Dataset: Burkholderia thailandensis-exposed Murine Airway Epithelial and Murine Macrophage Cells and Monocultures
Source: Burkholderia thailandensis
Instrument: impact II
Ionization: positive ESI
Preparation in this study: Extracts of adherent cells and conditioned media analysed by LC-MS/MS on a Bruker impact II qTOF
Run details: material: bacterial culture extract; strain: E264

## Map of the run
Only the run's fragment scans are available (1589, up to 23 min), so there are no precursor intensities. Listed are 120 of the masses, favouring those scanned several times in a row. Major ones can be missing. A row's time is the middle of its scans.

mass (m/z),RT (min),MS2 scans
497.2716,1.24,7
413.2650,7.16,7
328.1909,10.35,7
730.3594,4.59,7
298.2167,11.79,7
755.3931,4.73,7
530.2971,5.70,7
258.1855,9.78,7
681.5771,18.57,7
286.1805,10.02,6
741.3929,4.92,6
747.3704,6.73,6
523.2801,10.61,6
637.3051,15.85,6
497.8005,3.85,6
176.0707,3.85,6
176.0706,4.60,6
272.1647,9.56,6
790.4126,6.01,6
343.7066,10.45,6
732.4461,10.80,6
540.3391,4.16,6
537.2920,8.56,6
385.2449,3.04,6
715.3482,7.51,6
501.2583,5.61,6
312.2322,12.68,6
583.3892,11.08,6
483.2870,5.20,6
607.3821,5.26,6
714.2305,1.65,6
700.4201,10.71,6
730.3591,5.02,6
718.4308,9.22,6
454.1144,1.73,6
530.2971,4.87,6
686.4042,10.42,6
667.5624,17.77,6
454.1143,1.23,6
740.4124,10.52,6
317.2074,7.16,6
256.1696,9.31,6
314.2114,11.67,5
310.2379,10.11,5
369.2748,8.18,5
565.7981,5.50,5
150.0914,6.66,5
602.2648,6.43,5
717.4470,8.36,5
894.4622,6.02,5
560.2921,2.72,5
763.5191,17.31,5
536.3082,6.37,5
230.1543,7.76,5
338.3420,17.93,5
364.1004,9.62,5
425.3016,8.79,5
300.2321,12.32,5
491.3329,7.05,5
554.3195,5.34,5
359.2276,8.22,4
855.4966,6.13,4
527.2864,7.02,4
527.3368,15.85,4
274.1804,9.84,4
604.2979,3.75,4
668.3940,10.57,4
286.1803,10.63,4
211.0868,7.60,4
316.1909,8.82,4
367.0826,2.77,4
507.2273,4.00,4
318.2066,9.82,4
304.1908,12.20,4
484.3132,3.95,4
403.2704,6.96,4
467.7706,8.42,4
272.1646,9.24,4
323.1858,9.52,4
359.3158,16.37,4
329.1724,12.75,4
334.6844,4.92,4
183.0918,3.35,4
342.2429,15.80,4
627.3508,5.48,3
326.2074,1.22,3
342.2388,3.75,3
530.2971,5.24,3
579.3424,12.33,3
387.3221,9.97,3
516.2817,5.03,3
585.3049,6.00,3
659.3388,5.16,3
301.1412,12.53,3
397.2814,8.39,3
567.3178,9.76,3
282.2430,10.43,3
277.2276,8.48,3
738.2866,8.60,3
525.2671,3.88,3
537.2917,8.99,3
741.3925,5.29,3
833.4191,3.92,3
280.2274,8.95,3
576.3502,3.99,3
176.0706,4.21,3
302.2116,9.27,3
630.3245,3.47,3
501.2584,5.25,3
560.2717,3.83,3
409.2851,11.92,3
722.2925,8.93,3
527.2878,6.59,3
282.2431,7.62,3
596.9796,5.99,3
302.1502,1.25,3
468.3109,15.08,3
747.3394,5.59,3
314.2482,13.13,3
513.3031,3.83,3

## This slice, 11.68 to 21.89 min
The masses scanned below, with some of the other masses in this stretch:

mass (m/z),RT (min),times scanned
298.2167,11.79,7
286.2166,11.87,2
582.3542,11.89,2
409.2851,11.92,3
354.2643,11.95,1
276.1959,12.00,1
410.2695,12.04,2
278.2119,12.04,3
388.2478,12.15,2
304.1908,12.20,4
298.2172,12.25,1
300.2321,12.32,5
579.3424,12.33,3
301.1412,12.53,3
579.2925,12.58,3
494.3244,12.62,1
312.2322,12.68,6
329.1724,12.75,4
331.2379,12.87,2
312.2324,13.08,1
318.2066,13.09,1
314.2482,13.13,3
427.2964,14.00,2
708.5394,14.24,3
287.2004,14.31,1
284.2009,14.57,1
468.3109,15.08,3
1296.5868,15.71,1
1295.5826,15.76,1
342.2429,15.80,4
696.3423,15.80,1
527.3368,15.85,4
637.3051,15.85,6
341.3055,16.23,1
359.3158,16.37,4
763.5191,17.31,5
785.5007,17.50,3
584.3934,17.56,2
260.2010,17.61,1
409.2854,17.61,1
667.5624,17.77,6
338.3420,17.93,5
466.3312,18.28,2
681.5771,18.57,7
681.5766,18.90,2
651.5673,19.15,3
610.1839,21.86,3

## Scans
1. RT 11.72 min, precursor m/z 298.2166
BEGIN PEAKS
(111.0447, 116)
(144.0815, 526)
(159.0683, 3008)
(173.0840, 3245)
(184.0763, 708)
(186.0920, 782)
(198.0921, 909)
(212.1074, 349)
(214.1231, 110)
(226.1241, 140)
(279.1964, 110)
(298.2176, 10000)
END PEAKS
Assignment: Ion C20H28NO+, likely [M+H]+ of C20H27NO; structure open. Likely class: Quinolines and derivatives.
Fragment ions:
- 144.0815 = C10H10N+ loss of C10H18O
- 159.0683 = C10H9NO+•
- 173.0840 = C11H11NO+•
- 184.0763 = C12H10NO+ loss of C8H18
- 186.0920 = C12H12NO+ loss of C8H16
- 198.0921 = C13H12NO+ loss of C7H16
- 212.1074 = C14H14NO+ loss of C6H14
- 298.2176 = C20H28NO+ (precursor)

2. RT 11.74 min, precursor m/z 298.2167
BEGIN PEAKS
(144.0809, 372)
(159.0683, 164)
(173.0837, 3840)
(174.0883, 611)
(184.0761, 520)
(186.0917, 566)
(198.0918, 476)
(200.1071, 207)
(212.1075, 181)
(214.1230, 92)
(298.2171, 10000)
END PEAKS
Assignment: Ion C20H28NO+, likely [M+H]+ of C20H27NO; structure open.
Fragment ions:
- 144.0809 = C10H10N+ loss of C10H18O
- 173.0837 = C11H11NO+•
- 184.0761 = C12H10NO+ loss of C8H18
- 186.0917 = C12H12NO+ loss of C8H16
- 198.0918 = C13H12NO+ loss of C7H16
- 200.1071 = C13H14NO+ loss of C7H14
- 212.1075 = C14H14NO+ loss of C6H14
- 298.2171 = C20H28NO+ (precursor)
Candidates for C20H27NO [M+H]+, with the chance of each:
- 2-dec-2-enyl-3-methyl-1H-quinolin-4-one, CCCCCCCC=CCc1[nH]c2ccccc2c(=O)c1C (in silico), p=0.08
- 3-ethyl-2-non-2-enyl-1H-quinolin-4-one, CCCCCCC=CCc1[nH]c2ccccc2c(=O)c1CC, p=0.07
- 1,3-dimethyl-2-[(E)-non-2-enyl]quinolin-4-one, CCCCCCC=CCc1c(C)c(=O)c2ccccc2n1C, p=0.04
- other, p=0.81

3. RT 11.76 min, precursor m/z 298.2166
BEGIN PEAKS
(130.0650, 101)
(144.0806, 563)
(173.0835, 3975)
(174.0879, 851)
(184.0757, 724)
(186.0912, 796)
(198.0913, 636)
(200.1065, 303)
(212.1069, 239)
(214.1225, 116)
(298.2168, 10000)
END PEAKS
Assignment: Ion C20H28NO+, likely [M+H]+ of C20H27NO; structure open. Likely class: Quinolines and derivatives.
Fragment ions:
- 144.0806 = C10H10N+ loss of C10H18O
- 173.0835 = C11H11NO+•
- 184.0757 = C12H10NO+ loss of C8H18
- 186.0912 = C12H12NO+ loss of C8H16
- 198.0913 = C13H12NO+ loss of C7H16
- 200.1065 = C13H14NO+ loss of C7H14
- 212.1069 = C14H14NO+ loss of C6H14
- 298.2168 = C20H28NO+ (precursor)
Candidates for C20H27NO [M+H]+, with the chance of each:
- 2-dec-2-enyl-3-methyl-1H-quinolin-4-one, CCCCCCCC=CCc1[nH]c2ccccc2c(=O)c1C (in silico), p=0.08
- 3-ethyl-2-non-2-enyl-1H-quinolin-4-one, CCCCCCC=CCc1[nH]c2ccccc2c(=O)c1CC, p=0.07
- 1,3-dimethyl-2-[(E)-non-2-enyl]quinolin-4-one, CCCCCCC=CCc1c(C)c(=O)c2ccccc2n1C, p=0.04
- other, p=0.81

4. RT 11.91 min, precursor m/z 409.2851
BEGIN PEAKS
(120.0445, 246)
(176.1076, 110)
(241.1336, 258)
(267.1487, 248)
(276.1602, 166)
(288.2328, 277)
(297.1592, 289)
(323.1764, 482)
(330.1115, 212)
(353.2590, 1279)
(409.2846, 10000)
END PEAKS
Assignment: Ion C26H37N2O2+, likely [M+H]+ of C26H36N2O2; structure open.
Fragment ions:
- 120.0445 = C7H6NO+
- 176.1076 = C11H14NO+
- 241.1336 = C15H17N2O+ loss of C11H20O
- 267.1487 = C17H19N2O+ loss of C9H18O
- 288.2328 = C19H30NO+ loss of C7H7NO
- 297.1592 = C18H21N2O2+ loss of C8H16
- 323.1764 = C20H23N2O2+ loss of C6H14
- 353.2590 = C23H33N2O+ loss of C3H4O
- 409.2846 = C26H37N2O2+ (precursor)

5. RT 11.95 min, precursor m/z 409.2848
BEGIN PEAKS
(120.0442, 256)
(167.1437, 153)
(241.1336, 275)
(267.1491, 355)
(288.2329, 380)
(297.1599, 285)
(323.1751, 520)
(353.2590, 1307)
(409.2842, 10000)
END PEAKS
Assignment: Ion C26H37N2O2+, likely [M+H]+ of C26H36N2O2; structure open.
Fragment ions:
- 120.0442 = C7H6NO+
- 167.1437 = C11H19O+
- 241.1336 = C15H17N2O+ loss of C11H20O
- 267.1491 = C17H19N2O+ loss of C9H18O
- 288.2329 = C19H30NO+ loss of C7H7NO
- 297.1599 = C18H21N2O2+ loss of C8H16
- 323.1751 = C20H23N2O2+ loss of C6H14
- 353.2590 = C23H33N2O+ loss of C3H4O
- 409.2842 = C26H37N2O2+ (precursor)

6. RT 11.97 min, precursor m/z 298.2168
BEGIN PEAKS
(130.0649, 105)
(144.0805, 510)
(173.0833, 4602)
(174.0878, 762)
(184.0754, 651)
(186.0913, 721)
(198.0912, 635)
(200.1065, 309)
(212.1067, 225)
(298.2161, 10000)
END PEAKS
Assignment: Ion C20H28NO+, likely [M+H]+ of C20H27NO; structure open. Likely class: Quinolines and derivatives.
Fragment ions:
- 144.0805 = C10H10N+ loss of C10H18O
- 173.0833 = C11H11NO+•
- 184.0754 = C12H10NO+ loss of C8H18
- 186.0913 = C12H12NO+ loss of C8H16
- 198.0912 = C13H12NO+ loss of C7H16
- 200.1065 = C13H14NO+ loss of C7H14
- 212.1067 = C14H14NO+ loss of C6H14
- 298.2161 = C20H28NO+ (precursor)
Candidates for C20H27NO [M+H]+, with the chance of each:
- 2-dec-2-enyl-3-methyl-1H-quinolin-4-one, CCCCCCCC=CCc1[nH]c2ccccc2c(=O)c1C (in silico), p=0.08
- 3-ethyl-2-non-2-enyl-1H-quinolin-4-one, CCCCCCC=CCc1[nH]c2ccccc2c(=O)c1CC, p=0.07
- 1,3-dimethyl-2-[(E)-non-2-enyl]quinolin-4-one, CCCCCCC=CCc1c(C)c(=O)c2ccccc2n1C, p=0.04
- other, p=0.81

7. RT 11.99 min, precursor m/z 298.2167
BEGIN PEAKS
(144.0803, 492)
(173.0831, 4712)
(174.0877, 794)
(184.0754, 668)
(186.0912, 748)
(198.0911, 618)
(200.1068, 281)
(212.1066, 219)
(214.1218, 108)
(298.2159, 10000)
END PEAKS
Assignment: Ion C20H28NO+, likely [M+H]+ of C20H27NO; structure open. Likely class: Quinolines and derivatives.
Fragment ions:
- 144.0803 = C10H10N+ loss of C10H18O
- 173.0831 = C11H11NO+•
- 184.0754 = C12H10NO+ loss of C8H18
- 186.0912 = C12H12NO+ loss of C8H16
- 198.0911 = C13H12NO+ loss of C7H16
- 200.1068 = C13H14NO+ loss of C7H14
- 212.1066 = C14H14NO+ loss of C6H14
- 298.2159 = C20H28NO+ (precursor)
Candidates for C20H27NO [M+H]+, with the chance of each:
- 2-dec-2-enyl-3-methyl-1H-quinolin-4-one, CCCCCCCC=CCc1[nH]c2ccccc2c(=O)c1C (in silico), p=0.08
- 3-ethyl-2-non-2-enyl-1H-quinolin-4-one, CCCCCCC=CCc1[nH]c2ccccc2c(=O)c1CC, p=0.07
- 1,3-dimethyl-2-[(E)-non-2-enyl]quinolin-4-one, CCCCCCC=CCc1c(C)c(=O)c2ccccc2n1C, p=0.04
- other, p=0.81

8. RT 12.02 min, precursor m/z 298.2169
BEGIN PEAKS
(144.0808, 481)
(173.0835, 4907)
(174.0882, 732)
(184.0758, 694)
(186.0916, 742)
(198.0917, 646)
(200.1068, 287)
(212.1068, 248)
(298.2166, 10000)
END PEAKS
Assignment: Ion C20H28NO+, likely [M+H]+ of C20H27NO; structure open. Likely class: Quinolines and derivatives.
Fragment ions:
- 144.0808 = C10H10N+ loss of C10H18O
- 173.0835 = C11H11NO+•
- 184.0758 = C12H10NO+ loss of C8H18
- 186.0916 = C12H12NO+ loss of C8H16
- 198.0917 = C13H12NO+ loss of C7H16
- 200.1068 = C13H14NO+ loss of C7H14
- 212.1068 = C14H14NO+ loss of C6H14
- 298.2166 = C20H28NO+ (precursor)
Candidates for C20H27NO [M+H]+, with the chance of each:
- 2-dec-2-enyl-3-methyl-1H-quinolin-4-one, CCCCCCCC=CCc1[nH]c2ccccc2c(=O)c1C (in silico), p=0.08
- 3-ethyl-2-non-2-enyl-1H-quinolin-4-one, CCCCCCC=CCc1[nH]c2ccccc2c(=O)c1CC, p=0.07
- 1,3-dimethyl-2-[(E)-non-2-enyl]quinolin-4-one, CCCCCCC=CCc1c(C)c(=O)c2ccccc2n1C, p=0.04
- other, p=0.81

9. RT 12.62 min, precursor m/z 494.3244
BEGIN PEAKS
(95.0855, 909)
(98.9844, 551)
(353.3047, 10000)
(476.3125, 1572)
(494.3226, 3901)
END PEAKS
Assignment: Likely the lipid LPE 19:1 (C24H48NO7P, [M+H]+).
Fragment ions:
- 95.0855 = C7H11+
- 98.9844 = H4O4P+
- 353.3047 = C22H41O3+ loss of C2H8NO4P
- 476.3125 = C24H47NO6P+ loss of H2O
- 494.3226 = C24H49NO7P+ (precursor)

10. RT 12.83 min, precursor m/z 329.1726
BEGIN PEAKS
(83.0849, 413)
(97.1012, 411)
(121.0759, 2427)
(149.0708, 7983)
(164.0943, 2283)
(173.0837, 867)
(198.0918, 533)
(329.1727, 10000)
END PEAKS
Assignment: Composition C18H26NaO4+; not identified further. This ion alone may not settle the call. Some main peaks are unassigned, so the spectrum may be mixed.

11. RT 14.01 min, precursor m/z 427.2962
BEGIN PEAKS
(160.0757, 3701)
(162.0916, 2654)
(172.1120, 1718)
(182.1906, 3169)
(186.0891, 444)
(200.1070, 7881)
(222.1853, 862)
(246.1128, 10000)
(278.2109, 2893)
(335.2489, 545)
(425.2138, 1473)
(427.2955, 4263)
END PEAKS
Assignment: Formula candidates: C26H39N2O3+, score 0.81. The first would be C26H38N2O3 as [M+H]+. Under C26H39N2O3+: assigned ions: 335.2489 C23H31N2+, 278.2109 C17H28NO2+, 246.1128 C14H16NO3+, 222.1853 C14H24NO+, 200.1070 C13H14NO+, 182.1906 C12H24N+, 172.1120 C12H14N+, 162.0916 C10H12NO+, 160.0757 C10H10NO+. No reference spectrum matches.

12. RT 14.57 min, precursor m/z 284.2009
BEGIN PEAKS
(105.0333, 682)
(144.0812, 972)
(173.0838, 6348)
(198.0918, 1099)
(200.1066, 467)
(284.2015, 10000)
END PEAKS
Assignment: [M+H]+ of C19H25NO; a weak lead is 3-methyl-2-[(E)-non-2-enyl]-1H-quinolin-4-one, CCCCCCC=CCc1[nH]c2ccccc2c(=O)c1C or something close to it. Likely class: Quinolines and derivatives.
Fragment ions:
- 105.0333 = C7H5O+ loss of C12H21N
- 144.0812 = C10H10N+ loss of C9H16O
- 173.0838 = C11H11NO+•
- 198.0918 = C13H12NO+ loss of C6H14
- 200.1066 = C13H14NO+ loss of C6H12
- 284.2015 = C19H26NO+ (precursor)
Candidates for C19H25NO [M+H]+, with the chance of each:
- 3-methyl-2-[(E)-non-2-enyl]-1H-quinolin-4-one, CCCCCCC=CCc1[nH]c2ccccc2c(=O)c1C, p=0.30
- other, p=0.70

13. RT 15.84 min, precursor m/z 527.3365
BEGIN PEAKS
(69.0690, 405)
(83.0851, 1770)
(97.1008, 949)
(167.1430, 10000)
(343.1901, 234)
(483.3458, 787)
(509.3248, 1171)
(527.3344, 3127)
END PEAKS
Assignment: Composition C32H47O6+; not identified further.
Fragment ions:
- 69.0690 = C5H9+
- 83.0851 = C6H11+
- 97.1008 = C7H13+
- 167.1430 = C11H19O+
- 483.3458 = C31H47O4+ loss of CO2
- 509.3248 = C32H45O5+ loss of H2O
- 527.3344 = C32H47O6+ (precursor)

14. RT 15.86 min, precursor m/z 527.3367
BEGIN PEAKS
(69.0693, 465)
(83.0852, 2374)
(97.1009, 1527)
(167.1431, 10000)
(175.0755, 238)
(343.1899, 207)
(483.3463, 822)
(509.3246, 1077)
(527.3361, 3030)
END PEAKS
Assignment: Composition C32H47O6+; not identified further.
Fragment ions:
- 69.0693 = C5H9+
- 83.0852 = C6H11+
- 97.1009 = C7H13+
- 167.1431 = C11H19O+
- 483.3463 = C31H47O4+ loss of CO2
- 509.3246 = C32H45O5+ loss of H2O
- 527.3361 = C32H47O6+ (precursor)

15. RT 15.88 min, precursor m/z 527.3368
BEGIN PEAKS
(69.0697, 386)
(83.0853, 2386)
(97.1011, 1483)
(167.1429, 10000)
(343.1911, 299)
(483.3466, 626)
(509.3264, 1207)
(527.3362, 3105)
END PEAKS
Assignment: Composition C32H47O6+; not identified further.
Fragment ions:
- 83.0853 = C6H11+
- 97.1011 = C7H13+
- 167.1429 = C11H19O+
- 483.3466 = C31H47O4+ loss of CO2
- 509.3264 = C32H45O5+ loss of H2O
- 527.3362 = C32H47O6+ (precursor)

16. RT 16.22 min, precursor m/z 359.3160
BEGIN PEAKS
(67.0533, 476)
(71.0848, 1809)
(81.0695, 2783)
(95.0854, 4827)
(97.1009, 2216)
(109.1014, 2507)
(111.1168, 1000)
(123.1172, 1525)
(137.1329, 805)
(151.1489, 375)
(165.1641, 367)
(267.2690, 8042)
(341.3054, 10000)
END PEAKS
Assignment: C21H42O4, [M+H]+: MG 18:0 or an isomer (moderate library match). Class: monoacylglycerol.
Fragment ions:
- 67.0533 = C5H7+
- 71.0848 = C5H11+
- 81.0695 = C6H9+
- 95.0854 = C7H11+
- 97.1009 = C7H13+
- 109.1014 = C8H13+
- 111.1168 = C8H15+
- 123.1172 = C9H15+
- 137.1329 = C10H17+
- 151.1489 = C11H19+
- 165.1641 = C12H21+
- 267.2690 = C18H35O+ loss of C3H8O3
- 341.3054 = C21H41O3+ loss of H2O

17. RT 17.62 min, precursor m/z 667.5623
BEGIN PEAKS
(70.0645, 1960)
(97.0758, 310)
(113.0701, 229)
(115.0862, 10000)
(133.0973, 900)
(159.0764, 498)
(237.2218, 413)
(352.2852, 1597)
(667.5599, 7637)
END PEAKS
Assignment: Tentative composition C39H75N2O6+. Likely class: Carboxylic acids and derivatives.
Fragment ions:
- 70.0645 = C4H8N+
- 115.0862 = C5H11N2O+
- 133.0973 = C5H13N2O2+
- 159.0764 = C6H11N2O3+
- 237.2218 = C16H29O+
- 352.2852 = C21H38NO3+
- 667.5599 = C39H75N2O6+ (precursor)

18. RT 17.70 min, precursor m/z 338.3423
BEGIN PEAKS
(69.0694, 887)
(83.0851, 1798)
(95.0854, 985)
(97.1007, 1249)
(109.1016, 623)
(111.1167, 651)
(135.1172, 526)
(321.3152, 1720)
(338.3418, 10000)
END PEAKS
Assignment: Level 3: C22H43NO | [M+H]+ | FA 22:1 amide or isomer.
Fragment ions:
- 69.0694 = C5H9+
- 83.0851 = C6H11+
- 95.0854 = C7H11+
- 97.1007 = C7H13+
- 109.1016 = C8H13+
- 111.1167 = C8H15+
- 135.1172 = C10H15+
- 321.3152 = C22H41O+ loss of NH3
- 338.3418 = C22H44NO+ (precursor)

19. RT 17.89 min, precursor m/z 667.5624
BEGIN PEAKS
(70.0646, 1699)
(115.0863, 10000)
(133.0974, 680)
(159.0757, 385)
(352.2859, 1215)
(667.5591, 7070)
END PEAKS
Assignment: Tentative composition C39H75N2O6+. Likely class: Carboxylic acids and derivatives.
Fragment ions:
- 70.0646 = C4H8N+
- 115.0863 = C5H11N2O+
- 133.0974 = C5H13N2O2+
- 352.2859 = C21H38NO3+
- 667.5591 = C39H75N2O6+ (precursor)

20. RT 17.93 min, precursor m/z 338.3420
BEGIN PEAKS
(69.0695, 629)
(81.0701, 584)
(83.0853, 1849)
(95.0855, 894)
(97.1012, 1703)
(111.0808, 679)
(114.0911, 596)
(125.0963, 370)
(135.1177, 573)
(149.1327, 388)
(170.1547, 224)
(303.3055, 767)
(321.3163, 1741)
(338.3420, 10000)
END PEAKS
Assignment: Tentative: FA 22:1 amide (C22H43NO, [M+H]+). (fatty acid amide).
Fragment ions:
- 69.0695 = C5H9+
- 81.0701 = C6H9+
- 83.0853 = C6H11+
- 95.0855 = C7H11+
- 97.1012 = C7H13+
- 114.0911 = C6H12NO+
- 135.1177 = C10H15+
- 149.1327 = C11H17+
- 303.3055 = C22H39+ loss of H2O + NH3
- 321.3163 = C22H41O+ loss of NH3
- 338.3420 = C22H44NO+ (precursor)

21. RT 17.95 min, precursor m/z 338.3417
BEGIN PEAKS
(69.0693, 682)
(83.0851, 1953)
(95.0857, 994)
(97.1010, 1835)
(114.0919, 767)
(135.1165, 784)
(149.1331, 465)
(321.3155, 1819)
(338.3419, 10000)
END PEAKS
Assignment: [M+H]+ of C22H43NO. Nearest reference: FA 22:1 amide; the fit is partial. Compound class: fatty acid amide.
Fragment ions:
- 69.0693 = C5H9+
- 83.0851 = C6H11+
- 95.0857 = C7H11+
- 97.1010 = C7H13+
- 114.0919 = C6H12NO+
- 135.1165 = C10H15+
- 149.1331 = C11H17+
- 321.3155 = C22H41O+ loss of NH3
- 338.3419 = C22H44NO+ (precursor)

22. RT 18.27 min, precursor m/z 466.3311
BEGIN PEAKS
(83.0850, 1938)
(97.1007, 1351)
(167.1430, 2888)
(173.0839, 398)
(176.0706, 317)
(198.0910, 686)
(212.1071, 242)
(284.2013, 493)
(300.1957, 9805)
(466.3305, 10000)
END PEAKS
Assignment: Tentative composition C30H44NO3+.
Fragment ions:
- 83.0850 = C6H11+
- 97.1007 = C7H13+
- 167.1430 = C11H19O+
- 198.0910 = C13H12NO+
- 284.2013 = C19H26NO+ loss of C11H18O2
- 300.1957 = C19H26NO2+ loss of C11H18O
- 466.3305 = C30H44NO3+ (precursor)

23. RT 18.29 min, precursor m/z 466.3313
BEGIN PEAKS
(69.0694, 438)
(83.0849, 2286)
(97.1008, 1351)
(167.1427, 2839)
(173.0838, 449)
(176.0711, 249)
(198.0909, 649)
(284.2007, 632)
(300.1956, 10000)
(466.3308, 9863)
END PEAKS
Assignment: Tentative composition C30H44NO3+.
Fragment ions:
- 69.0694 = C5H9+
- 83.0849 = C6H11+
- 97.1008 = C7H13+
- 167.1427 = C11H19O+
- 198.0909 = C13H12NO+
- 284.2007 = C19H26NO+ loss of C11H18O2
- 300.1956 = C19H26NO2+ loss of C11H18O
- 466.3308 = C30H44NO3+ (precursor)

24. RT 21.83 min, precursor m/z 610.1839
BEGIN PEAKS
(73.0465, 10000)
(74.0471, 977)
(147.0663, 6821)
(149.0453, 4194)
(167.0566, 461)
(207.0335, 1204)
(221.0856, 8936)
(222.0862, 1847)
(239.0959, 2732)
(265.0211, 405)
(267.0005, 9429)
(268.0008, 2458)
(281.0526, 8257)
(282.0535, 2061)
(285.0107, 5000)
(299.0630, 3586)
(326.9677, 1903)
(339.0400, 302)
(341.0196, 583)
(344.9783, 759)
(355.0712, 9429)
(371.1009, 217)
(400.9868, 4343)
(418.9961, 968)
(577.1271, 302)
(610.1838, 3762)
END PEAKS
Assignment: Small ions: 149.0453 C6H5N4O+, 147.0663 C7H7N4+. No formula scored well. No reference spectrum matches.

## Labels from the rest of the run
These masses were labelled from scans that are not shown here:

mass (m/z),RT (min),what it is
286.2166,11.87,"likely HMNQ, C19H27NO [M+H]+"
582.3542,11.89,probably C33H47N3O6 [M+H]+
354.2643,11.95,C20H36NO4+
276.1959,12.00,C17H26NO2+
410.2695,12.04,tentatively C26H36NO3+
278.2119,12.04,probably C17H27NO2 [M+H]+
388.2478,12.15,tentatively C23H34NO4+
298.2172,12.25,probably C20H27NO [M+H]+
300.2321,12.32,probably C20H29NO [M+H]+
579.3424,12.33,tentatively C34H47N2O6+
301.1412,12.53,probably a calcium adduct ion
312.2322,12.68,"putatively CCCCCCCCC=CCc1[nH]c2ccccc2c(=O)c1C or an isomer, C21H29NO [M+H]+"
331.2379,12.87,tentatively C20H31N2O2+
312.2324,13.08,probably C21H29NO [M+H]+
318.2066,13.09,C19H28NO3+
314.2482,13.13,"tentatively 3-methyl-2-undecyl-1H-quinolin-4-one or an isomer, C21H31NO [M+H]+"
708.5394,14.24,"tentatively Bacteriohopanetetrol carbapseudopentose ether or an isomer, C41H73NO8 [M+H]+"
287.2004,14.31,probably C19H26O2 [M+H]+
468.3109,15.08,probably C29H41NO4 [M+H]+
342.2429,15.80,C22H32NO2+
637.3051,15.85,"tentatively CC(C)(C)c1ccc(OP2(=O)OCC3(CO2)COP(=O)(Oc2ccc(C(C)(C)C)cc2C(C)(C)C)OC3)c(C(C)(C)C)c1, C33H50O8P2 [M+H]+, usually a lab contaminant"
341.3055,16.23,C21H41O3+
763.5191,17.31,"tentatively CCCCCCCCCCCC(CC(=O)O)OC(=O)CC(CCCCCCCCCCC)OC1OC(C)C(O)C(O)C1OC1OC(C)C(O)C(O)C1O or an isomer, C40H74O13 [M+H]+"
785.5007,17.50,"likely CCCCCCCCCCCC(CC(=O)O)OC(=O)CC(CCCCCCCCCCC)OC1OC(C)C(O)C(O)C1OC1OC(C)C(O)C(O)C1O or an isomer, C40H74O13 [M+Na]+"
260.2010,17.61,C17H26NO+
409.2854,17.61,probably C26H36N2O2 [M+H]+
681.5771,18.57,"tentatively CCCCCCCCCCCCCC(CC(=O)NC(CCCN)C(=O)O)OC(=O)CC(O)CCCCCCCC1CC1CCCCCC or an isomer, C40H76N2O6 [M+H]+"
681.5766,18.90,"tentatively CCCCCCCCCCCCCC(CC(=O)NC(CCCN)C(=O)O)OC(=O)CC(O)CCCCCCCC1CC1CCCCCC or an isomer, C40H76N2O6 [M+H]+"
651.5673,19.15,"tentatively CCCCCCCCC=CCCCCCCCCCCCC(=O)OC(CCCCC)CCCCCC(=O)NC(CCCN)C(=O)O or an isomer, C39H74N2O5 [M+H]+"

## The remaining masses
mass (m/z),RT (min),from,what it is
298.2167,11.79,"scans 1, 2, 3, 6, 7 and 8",probably C20H27NO [M+H]+
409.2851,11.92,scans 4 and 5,probably C26H36N2O2 [M+H]+
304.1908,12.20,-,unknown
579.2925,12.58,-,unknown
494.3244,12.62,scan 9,"likely LPE 19:1, C24H48NO7P [M+H]+"
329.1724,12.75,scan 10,probably C18H26NaO4+ (the spectrum may be mixed)
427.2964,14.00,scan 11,unknown
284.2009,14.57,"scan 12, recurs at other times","tentatively 3-methyl-2-[(E)-non-2-enyl]-1H-quinolin-4-one or an isomer, C19H25NO [M+H]+ (perhaps background, or a peak's tail)"
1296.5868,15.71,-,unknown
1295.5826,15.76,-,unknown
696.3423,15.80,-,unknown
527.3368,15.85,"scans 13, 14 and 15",C32H47O6+
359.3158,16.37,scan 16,"tentatively MG 18:0 or an isomer, C21H42O4 [M+H]+"
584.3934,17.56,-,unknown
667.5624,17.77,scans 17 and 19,tentatively C39H75N2O6+
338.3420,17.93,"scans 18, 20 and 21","tentatively FA 22:1 amide or an isomer, C22H43NO [M+H]+, usually a lab contaminant"
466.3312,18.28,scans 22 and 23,tentatively C30H44NO3+
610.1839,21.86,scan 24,unknown